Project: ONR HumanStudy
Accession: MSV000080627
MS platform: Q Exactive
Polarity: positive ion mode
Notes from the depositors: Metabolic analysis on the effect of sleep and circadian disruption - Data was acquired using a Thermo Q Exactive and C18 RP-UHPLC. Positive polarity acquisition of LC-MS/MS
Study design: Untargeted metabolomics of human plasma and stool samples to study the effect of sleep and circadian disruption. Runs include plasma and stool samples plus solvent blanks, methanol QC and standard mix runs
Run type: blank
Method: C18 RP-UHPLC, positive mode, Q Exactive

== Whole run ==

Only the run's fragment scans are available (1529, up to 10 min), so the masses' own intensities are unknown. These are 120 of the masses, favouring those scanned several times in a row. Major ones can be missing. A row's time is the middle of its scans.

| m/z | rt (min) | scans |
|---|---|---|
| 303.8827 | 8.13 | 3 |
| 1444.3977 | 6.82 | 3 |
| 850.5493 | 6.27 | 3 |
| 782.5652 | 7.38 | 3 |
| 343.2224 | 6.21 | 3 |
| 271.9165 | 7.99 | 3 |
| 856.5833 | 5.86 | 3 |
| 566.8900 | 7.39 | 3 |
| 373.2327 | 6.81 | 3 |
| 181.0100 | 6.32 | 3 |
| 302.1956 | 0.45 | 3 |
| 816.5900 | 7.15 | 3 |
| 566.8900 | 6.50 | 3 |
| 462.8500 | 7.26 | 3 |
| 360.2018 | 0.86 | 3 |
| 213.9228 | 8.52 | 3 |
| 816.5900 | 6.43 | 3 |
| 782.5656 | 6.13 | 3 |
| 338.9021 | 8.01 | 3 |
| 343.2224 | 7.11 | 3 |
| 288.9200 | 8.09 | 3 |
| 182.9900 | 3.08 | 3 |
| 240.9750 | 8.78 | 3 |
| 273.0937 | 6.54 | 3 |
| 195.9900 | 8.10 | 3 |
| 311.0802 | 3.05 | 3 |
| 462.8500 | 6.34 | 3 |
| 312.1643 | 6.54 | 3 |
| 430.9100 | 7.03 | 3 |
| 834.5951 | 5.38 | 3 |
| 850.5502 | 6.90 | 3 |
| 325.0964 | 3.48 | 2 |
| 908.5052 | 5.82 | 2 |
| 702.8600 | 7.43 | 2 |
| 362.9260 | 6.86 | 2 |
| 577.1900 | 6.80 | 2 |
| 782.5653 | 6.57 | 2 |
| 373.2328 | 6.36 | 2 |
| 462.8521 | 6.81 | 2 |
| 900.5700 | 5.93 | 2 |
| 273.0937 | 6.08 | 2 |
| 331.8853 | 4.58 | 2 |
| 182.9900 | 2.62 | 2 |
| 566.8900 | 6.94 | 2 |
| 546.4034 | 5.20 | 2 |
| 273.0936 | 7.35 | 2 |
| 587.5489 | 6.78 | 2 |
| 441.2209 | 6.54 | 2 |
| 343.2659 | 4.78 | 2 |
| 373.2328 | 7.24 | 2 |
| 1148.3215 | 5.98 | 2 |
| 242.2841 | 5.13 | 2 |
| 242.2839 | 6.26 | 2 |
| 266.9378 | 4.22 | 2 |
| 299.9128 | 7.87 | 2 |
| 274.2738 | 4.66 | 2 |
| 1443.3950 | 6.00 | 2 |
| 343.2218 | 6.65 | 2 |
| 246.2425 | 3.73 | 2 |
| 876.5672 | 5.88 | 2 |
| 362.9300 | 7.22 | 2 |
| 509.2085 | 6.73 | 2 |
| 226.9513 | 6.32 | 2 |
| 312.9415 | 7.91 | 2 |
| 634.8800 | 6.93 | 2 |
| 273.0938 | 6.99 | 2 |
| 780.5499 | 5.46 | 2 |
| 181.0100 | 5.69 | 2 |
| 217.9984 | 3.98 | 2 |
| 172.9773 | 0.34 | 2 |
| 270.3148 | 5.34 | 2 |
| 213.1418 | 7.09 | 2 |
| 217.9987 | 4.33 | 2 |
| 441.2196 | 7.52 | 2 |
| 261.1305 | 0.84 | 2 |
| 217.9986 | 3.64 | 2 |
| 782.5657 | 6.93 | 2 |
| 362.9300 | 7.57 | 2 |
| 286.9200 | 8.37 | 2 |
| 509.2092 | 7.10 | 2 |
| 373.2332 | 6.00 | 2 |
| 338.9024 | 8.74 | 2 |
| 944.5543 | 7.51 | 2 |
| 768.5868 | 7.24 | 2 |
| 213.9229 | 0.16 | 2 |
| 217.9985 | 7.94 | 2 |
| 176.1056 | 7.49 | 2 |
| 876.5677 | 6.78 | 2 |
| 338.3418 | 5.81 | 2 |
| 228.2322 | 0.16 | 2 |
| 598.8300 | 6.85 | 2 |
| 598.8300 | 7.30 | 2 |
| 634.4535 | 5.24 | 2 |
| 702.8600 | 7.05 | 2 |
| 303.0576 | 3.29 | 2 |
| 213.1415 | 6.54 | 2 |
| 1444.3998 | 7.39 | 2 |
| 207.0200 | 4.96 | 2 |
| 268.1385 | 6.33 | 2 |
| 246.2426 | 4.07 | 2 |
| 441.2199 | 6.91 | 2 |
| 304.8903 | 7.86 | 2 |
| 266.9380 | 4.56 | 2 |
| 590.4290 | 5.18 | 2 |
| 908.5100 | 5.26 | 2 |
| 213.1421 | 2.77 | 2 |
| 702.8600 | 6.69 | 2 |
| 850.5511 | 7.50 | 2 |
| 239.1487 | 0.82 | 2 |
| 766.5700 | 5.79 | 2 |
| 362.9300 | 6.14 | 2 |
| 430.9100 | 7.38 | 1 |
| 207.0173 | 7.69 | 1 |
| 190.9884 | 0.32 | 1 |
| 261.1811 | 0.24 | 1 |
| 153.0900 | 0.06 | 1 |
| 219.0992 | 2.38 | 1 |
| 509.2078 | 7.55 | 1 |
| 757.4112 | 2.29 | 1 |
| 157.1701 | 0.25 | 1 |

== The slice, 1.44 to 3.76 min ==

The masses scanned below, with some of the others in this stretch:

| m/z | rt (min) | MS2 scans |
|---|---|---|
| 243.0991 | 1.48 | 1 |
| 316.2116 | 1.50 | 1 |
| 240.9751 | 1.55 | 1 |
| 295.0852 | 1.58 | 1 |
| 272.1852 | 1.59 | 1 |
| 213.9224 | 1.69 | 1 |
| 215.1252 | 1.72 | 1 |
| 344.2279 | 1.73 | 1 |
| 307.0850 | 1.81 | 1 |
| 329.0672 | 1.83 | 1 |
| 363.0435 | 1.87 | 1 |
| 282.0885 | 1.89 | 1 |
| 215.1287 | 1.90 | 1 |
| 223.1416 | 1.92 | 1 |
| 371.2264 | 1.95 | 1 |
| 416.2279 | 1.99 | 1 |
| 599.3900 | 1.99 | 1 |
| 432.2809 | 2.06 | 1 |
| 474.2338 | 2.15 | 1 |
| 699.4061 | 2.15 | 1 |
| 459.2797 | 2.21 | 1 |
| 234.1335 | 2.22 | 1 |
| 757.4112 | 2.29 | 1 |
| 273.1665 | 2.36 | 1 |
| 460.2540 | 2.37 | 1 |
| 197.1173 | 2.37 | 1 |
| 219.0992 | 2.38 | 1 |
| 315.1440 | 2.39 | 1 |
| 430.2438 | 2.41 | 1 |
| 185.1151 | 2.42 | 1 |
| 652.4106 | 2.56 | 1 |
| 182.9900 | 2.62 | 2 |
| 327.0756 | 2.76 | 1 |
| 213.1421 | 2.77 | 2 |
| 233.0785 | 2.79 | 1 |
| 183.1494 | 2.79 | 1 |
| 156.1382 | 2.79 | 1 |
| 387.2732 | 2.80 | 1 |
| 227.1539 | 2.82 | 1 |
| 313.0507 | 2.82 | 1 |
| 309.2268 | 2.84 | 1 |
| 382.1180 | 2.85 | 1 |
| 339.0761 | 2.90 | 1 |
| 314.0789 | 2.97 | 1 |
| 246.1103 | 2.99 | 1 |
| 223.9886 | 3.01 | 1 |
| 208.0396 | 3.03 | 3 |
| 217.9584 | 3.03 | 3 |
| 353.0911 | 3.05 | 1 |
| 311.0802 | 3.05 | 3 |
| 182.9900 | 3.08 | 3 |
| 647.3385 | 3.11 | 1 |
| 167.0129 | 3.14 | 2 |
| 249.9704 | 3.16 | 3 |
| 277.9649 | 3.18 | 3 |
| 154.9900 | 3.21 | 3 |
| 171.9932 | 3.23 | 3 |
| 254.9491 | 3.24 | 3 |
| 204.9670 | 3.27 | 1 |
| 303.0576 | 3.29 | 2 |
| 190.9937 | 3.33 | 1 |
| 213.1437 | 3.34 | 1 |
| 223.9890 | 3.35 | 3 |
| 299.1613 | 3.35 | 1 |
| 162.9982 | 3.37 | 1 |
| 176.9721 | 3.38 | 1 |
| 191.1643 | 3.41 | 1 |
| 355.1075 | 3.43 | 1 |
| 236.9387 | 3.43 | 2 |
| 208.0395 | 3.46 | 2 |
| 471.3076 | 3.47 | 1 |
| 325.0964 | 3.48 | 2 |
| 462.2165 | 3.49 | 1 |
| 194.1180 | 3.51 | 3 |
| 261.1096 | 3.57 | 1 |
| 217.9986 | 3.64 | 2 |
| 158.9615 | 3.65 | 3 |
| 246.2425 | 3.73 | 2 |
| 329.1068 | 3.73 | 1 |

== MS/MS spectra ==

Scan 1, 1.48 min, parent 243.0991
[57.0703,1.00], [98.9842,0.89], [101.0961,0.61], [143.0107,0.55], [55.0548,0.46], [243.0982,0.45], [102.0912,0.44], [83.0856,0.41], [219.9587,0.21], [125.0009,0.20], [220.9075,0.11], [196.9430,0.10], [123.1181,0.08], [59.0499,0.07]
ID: [M+H]+ of C8H19O6P; a weak lead is 2-butoxyethyl 2-hydroxyethyl hydrogen phosphate, CCCCOCCOP(=O)(O)OCCO or something close to it. Class: Organic phosphoric acids and derivatives.
Candidates for C8H19O6P [M+H]+, with the chance of each:
2-butoxyethyl 2-hydroxyethyl hydrogen phosphate, CCCCOCCOP(=O)(O)OCCO, p=35%
2-(2-butoxyethoxy)ethyl dihydrogen phosphate, CCCCOCCOCCOP(=O)(O)O, p=16%
something else, p=49%
Assigned peaks:
55.0548 = C4H7+
57.0703 = C4H9+
59.0499 = C3H7O+
83.0856 = C6H11+
98.9842 = H4O4P+
101.0961 = C6H13O+
125.0009 = C2H6O4P+
143.0107 = C2H8O5P+
243.0982 = C8H20O6P+ precursor

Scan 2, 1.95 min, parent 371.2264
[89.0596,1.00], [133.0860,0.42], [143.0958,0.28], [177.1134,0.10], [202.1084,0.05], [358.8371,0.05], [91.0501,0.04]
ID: [M+H]+ of C16H34O9, probably Octaethylene glycol, OCCOCCOCCOCCOCCOCCOCCOCCO. Class: Organooxygen compounds.
Candidates for C16H34O9 [M+H]+, with the chance of each:
Octaethylene glycol, OCCOCCOCCOCCOCCOCCOCCOCCO, p=89%
something else, p=11%
Assigned peaks:
89.0596 = C4H9O2+ (*CCOCCO)
133.0860 = C6H13O3+ (*CCOCCOCCO)
177.1134 = C8H17O4+ (*CCOCCOCCOCCO)

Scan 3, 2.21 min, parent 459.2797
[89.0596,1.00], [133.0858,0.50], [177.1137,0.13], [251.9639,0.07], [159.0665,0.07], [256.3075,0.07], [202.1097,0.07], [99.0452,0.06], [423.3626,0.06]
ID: [M+H]+ of C20H42O11, probably decaethylene glycol, OCCOCCOCCOCCOCCOCCOCCOCCOCCOCCO. Class: Organooxygen compounds.
Candidates for C20H42O11 [M+H]+, with the chance of each:
decaethylene glycol, OCCOCCOCCOCCOCCOCCOCCOCCOCCOCCO, p=89%
something else, p=11%
Assigned peaks:
89.0596 = C4H9O2+ (*CCOCCO)
99.0452 = C5H7O2+
133.0858 = C6H13O3+ (*CCOCCOCCO)

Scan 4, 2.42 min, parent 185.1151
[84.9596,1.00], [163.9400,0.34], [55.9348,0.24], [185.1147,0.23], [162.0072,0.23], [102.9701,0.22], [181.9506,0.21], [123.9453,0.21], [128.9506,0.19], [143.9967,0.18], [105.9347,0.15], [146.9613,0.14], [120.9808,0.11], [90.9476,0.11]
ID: Tentative composition C8H18NaO3+. Another ion of the same compound would help confirm this. Some main peaks are unassigned, so the spectrum may be mixed.

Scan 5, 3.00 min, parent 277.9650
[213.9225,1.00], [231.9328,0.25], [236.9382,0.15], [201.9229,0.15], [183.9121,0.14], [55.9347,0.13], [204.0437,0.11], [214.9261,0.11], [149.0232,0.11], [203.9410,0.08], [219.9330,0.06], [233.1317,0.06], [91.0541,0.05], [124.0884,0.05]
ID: Reads as inorganic or metal-containing ion.

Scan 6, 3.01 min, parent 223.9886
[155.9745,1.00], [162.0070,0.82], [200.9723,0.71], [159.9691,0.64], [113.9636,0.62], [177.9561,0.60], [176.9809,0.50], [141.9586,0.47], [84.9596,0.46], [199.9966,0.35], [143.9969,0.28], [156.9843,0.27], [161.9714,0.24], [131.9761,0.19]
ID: Reads as inorganic or metal-containing ion.

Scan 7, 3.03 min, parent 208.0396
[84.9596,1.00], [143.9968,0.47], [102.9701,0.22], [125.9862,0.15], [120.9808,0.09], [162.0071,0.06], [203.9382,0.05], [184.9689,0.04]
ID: Likely calcium adduct ion: CaC7H10N3O2+.

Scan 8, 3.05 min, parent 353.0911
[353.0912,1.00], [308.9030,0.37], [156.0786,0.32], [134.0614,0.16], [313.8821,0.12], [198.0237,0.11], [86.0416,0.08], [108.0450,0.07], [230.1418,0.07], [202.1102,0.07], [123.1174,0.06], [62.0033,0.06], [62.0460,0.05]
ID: Tentative composition C14H17N4O5S+. Class: Benzene and substituted derivatives.
Assigned peaks:
62.0033 = C4N+
108.0450 = C6H6NO+
198.0237 = C11H6N2S+•
202.1102 = C12H14N2O+•
353.0912 = C14H17N4O5S+ precursor

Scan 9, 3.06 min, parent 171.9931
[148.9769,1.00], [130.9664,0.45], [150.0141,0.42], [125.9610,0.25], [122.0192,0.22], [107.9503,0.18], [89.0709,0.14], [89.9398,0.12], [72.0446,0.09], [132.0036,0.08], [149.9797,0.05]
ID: Reads as inorganic or metal-containing ion.

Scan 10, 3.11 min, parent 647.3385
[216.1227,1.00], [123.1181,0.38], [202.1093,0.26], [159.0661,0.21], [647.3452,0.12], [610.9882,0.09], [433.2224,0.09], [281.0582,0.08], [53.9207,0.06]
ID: Ion C34H48N4NaO7+, likely [M+Na]+ of C34H48N4O7; structure open. Another ion of the same compound would help confirm this.
Assigned peaks:
202.1093 = C12H14N2O+•
216.1227 = C10H18NO4+
647.3452 = C34H48N4NaO7+ precursor

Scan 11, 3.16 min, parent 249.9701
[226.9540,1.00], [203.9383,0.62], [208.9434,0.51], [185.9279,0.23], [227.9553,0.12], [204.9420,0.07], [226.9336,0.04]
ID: Reads as inorganic or metal-containing ion.

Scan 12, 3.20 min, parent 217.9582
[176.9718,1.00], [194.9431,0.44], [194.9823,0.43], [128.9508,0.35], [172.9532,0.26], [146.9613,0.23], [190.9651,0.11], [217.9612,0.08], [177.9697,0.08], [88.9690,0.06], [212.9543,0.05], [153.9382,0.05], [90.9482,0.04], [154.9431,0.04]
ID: Reads as inorganic or metal-containing ion.

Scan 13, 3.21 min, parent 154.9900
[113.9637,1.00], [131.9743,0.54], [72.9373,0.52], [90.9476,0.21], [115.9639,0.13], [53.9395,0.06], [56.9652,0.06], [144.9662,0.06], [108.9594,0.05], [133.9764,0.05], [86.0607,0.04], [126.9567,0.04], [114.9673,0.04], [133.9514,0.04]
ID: Reads as inorganic or metal-containing ion.

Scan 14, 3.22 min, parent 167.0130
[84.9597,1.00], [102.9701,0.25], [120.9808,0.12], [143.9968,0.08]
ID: Reads as inorganic or metal-containing ion.

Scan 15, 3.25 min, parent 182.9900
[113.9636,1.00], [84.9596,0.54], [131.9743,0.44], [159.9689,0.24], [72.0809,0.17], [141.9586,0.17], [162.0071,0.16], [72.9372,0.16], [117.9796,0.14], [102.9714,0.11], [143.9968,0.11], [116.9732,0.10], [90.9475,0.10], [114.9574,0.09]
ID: Reads as inorganic or metal-containing ion.

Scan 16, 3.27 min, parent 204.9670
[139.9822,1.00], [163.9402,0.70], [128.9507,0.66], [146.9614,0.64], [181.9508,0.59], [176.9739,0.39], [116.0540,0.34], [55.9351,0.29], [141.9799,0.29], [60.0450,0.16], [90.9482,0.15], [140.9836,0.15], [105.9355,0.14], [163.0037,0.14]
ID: Reads as inorganic or metal-containing ion.

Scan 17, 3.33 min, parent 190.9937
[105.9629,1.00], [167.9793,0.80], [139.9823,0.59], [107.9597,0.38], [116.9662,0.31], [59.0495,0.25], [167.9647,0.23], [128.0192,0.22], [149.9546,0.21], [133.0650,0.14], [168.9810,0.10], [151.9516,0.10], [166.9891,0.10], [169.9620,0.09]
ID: Reads as inorganic or metal-containing ion.

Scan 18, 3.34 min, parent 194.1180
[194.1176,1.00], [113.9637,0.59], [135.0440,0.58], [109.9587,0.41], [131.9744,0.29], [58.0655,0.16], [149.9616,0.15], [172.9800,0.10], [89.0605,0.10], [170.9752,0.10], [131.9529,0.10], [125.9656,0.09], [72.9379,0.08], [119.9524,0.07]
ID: Tentative composition C11H16NO2+.

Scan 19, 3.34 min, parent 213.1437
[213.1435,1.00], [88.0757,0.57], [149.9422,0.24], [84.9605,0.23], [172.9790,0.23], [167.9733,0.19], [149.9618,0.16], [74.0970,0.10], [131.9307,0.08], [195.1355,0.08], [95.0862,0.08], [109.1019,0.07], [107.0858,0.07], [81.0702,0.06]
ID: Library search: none. No formula scored well.

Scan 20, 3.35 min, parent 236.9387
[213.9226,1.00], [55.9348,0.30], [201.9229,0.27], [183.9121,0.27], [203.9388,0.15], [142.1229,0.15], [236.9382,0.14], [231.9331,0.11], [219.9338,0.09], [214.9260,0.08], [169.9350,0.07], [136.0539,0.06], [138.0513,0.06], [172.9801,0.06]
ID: Reads as inorganic or metal-containing ion.

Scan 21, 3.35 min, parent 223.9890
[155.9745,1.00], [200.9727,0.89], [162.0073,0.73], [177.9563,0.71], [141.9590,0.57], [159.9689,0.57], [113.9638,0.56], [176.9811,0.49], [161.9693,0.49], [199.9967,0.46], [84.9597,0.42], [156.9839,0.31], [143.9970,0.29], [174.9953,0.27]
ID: Reads as inorganic or metal-containing ion. A better scan would help confirm this.

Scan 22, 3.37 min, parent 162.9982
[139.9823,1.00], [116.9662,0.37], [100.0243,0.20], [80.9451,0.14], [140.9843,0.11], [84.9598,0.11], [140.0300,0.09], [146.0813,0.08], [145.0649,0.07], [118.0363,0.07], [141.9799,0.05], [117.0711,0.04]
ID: Reads as inorganic or metal-containing ion. A better scan would help confirm this.

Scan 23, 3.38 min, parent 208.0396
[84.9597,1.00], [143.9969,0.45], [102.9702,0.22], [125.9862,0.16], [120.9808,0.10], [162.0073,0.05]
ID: Likely calcium adduct ion: CaC7H10N3O2+.

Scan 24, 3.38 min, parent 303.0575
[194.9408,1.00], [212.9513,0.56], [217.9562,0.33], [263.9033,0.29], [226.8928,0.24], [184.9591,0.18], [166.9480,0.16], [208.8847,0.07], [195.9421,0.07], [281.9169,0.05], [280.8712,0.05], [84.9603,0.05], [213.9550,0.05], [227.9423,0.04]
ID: Reads as inorganic or metal-containing ion.

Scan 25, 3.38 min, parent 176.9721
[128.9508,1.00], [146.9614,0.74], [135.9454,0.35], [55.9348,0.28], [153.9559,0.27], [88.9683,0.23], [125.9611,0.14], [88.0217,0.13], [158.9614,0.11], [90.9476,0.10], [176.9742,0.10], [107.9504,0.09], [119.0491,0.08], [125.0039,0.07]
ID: Reads as inorganic or metal-containing ion.

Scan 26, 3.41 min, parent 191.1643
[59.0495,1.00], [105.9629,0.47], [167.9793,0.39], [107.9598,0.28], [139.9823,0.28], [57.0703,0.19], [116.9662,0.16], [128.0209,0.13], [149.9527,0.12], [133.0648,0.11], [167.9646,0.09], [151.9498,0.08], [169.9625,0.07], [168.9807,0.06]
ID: Tentative composition C10H23O3+. Some main peaks are unassigned, so the spectrum may be mixed.

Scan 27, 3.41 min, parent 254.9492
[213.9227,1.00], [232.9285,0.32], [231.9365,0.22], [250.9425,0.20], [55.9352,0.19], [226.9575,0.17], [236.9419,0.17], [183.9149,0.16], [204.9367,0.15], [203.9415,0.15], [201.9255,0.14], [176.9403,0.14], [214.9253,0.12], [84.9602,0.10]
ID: Reads as inorganic or metal-containing ion.

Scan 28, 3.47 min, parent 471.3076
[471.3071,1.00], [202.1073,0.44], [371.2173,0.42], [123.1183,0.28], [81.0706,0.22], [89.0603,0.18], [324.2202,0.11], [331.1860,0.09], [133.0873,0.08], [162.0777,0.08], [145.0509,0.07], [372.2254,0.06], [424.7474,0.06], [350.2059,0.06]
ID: Tentative composition C24H43N2O7+.
Assigned peaks:
81.0706 = C6H9+
162.0777 = C9H10N2O+•
202.1073 = C9H16NO4+
324.2202 = C21H28N2O+•
331.1860 = C15H27N2O6+
371.2173 = C18H31N2O6+
372.2254 = C18H32N2O6+•
471.3071 = C24H43N2O7+ precursor

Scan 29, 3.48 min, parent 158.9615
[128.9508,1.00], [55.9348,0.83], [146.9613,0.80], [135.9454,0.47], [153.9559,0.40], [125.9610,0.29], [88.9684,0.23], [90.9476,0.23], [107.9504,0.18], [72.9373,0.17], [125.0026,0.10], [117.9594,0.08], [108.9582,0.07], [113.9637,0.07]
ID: Reads as salt cluster ion.

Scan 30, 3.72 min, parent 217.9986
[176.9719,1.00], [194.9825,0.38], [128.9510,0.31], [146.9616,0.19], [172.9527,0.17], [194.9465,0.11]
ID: Reads as inorganic or metal-containing ion.

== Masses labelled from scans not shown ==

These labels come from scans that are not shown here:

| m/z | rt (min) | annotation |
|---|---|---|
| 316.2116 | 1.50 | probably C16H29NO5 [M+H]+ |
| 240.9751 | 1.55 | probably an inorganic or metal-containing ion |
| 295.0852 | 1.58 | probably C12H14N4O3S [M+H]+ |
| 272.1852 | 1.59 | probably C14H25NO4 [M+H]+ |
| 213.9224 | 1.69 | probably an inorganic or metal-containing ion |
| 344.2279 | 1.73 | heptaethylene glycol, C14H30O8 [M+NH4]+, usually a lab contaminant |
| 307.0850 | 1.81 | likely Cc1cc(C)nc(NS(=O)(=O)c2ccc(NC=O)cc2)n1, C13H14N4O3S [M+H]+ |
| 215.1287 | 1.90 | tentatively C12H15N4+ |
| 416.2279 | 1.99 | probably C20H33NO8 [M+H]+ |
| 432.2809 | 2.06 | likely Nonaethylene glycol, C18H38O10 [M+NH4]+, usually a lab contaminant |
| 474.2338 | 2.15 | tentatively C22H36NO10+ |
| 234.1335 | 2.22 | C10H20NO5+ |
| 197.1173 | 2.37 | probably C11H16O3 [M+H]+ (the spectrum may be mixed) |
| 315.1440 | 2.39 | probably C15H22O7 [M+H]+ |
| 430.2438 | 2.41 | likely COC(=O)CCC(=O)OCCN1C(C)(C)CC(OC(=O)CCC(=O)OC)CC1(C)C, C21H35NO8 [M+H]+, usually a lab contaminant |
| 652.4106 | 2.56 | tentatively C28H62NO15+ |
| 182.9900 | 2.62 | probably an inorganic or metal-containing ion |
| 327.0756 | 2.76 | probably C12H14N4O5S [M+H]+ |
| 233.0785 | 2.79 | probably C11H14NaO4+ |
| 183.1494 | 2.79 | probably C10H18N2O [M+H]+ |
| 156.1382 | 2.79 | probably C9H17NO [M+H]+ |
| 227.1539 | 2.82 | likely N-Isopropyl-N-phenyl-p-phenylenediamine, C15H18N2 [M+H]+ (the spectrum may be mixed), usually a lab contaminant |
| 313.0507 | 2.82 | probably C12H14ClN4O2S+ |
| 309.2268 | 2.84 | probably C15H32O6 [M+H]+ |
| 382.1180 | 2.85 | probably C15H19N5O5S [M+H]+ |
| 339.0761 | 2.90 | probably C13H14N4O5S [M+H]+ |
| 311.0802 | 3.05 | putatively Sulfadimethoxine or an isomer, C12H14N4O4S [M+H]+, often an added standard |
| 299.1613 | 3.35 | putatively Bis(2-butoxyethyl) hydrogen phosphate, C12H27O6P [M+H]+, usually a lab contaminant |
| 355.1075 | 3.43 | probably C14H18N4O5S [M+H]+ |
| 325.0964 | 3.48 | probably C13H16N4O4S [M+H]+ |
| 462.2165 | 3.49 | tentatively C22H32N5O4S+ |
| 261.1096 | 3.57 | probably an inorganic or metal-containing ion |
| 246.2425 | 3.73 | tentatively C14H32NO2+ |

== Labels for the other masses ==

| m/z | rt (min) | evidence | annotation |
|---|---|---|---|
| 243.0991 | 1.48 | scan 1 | tentatively 2-butoxyethyl 2-hydroxyethyl hydrogen phosphate or an isomer, C8H19O6P [M+H]+, usually a lab contaminant |
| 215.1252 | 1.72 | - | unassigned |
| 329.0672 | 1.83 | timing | probably [M+Na]+ of the molecule that gives 307.0850 (likely Cc1cc(C)nc(NS(=O)(=O)c2ccc(NC=O)cc2)n1) |
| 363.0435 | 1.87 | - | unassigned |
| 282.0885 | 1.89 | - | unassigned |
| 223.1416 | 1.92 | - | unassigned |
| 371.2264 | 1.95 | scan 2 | likely Octaethylene glycol, C16H34O9 [M+H]+, usually a lab contaminant |
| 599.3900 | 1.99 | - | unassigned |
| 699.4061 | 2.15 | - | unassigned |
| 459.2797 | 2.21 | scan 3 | likely decaethylene glycol, C20H42O11 [M+H]+, usually a lab contaminant |
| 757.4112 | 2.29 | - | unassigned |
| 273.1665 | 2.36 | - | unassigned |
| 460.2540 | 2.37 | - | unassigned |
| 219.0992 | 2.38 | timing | probably [M+Na]+ of the molecule that gives 197.1173 (C11H16O3) |
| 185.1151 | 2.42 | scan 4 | tentatively C8H18NaO3+ (the spectrum may be mixed) |
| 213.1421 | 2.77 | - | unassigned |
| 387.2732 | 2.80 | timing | probably [2M+Na]+ of the molecule that gives 183.1494 (C10H18N2O) |
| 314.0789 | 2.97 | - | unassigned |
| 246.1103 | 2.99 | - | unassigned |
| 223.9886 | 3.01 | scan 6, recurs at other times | probably an inorganic or metal-containing ion (perhaps background, or a peak's tail) |
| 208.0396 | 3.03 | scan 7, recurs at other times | probably a calcium adduct ion (perhaps background, or a peak's tail) |
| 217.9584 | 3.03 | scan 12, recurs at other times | probably an inorganic or metal-containing ion (perhaps background, or a peak's tail) |
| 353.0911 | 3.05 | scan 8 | tentatively C14H17N4O5S+ |
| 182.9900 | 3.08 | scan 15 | probably an inorganic or metal-containing ion |
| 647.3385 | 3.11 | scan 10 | probably C34H48N4O7 [M+Na]+ |
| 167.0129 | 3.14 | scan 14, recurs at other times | probably an inorganic or metal-containing ion (perhaps background, or a peak's tail) |
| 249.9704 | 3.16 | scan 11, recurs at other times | probably an inorganic or metal-containing ion (perhaps background, or a peak's tail) |
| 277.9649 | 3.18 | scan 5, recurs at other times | probably an inorganic or metal-containing ion (perhaps background, or a peak's tail) |
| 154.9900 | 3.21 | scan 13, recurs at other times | probably an inorganic or metal-containing ion (perhaps background, or a peak's tail) |
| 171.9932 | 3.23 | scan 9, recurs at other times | probably an inorganic or metal-containing ion (perhaps background, or a peak's tail) |
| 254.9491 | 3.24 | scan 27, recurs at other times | probably an inorganic or metal-containing ion (perhaps background, or a peak's tail) |
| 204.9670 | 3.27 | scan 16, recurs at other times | probably an inorganic or metal-containing ion (perhaps background, or a peak's tail) |
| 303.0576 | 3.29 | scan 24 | probably an inorganic or metal-containing ion |
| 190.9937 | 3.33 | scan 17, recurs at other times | probably an inorganic or metal-containing ion (perhaps background, or a peak's tail) |
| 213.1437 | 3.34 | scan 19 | unassigned |
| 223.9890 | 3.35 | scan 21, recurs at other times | probably an inorganic or metal-containing ion (perhaps background, or a peak's tail) |
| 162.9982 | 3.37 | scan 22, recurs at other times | probably an inorganic or metal-containing ion (perhaps background, or a peak's tail) |
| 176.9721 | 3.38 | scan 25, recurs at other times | probably an inorganic or metal-containing ion (perhaps background, or a peak's tail) |
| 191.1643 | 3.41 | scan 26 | tentatively C10H23O3+ (the spectrum may be mixed) |
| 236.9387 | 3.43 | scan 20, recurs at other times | probably an inorganic or metal-containing ion (perhaps background, or a peak's tail) |
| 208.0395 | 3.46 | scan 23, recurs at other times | probably a calcium adduct ion (perhaps background, or a peak's tail) |
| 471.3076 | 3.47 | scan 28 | tentatively C24H43N2O7+ |
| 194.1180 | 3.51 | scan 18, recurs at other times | tentatively C11H16NO2+ (perhaps background, or a peak's tail) |
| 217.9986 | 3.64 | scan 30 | probably an inorganic or metal-containing ion |
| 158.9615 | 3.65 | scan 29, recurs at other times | probably a salt cluster ion (perhaps background, or a peak's tail) |
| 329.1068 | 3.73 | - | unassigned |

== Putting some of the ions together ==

- At 1.81 min, 2 masses probably come from one molecule, likely Cc1cc(C)nc(NS(=O)(=O)c2ccc(NC=O)cc2)n1 (C13H14N4O3S): 307.0850 [M+H]+ and 329.0672 [M+Na]+.
- At 2.37 min, 2 masses probably come from one molecule, C11H16O3: 197.1173 [M+H]+ and 219.0992 [M+Na]+.
- At 2.79 min, 2 masses probably come from one molecule, C10H18N2O: 183.1494 [M+H]+ and 387.2732 [2M+Na]+.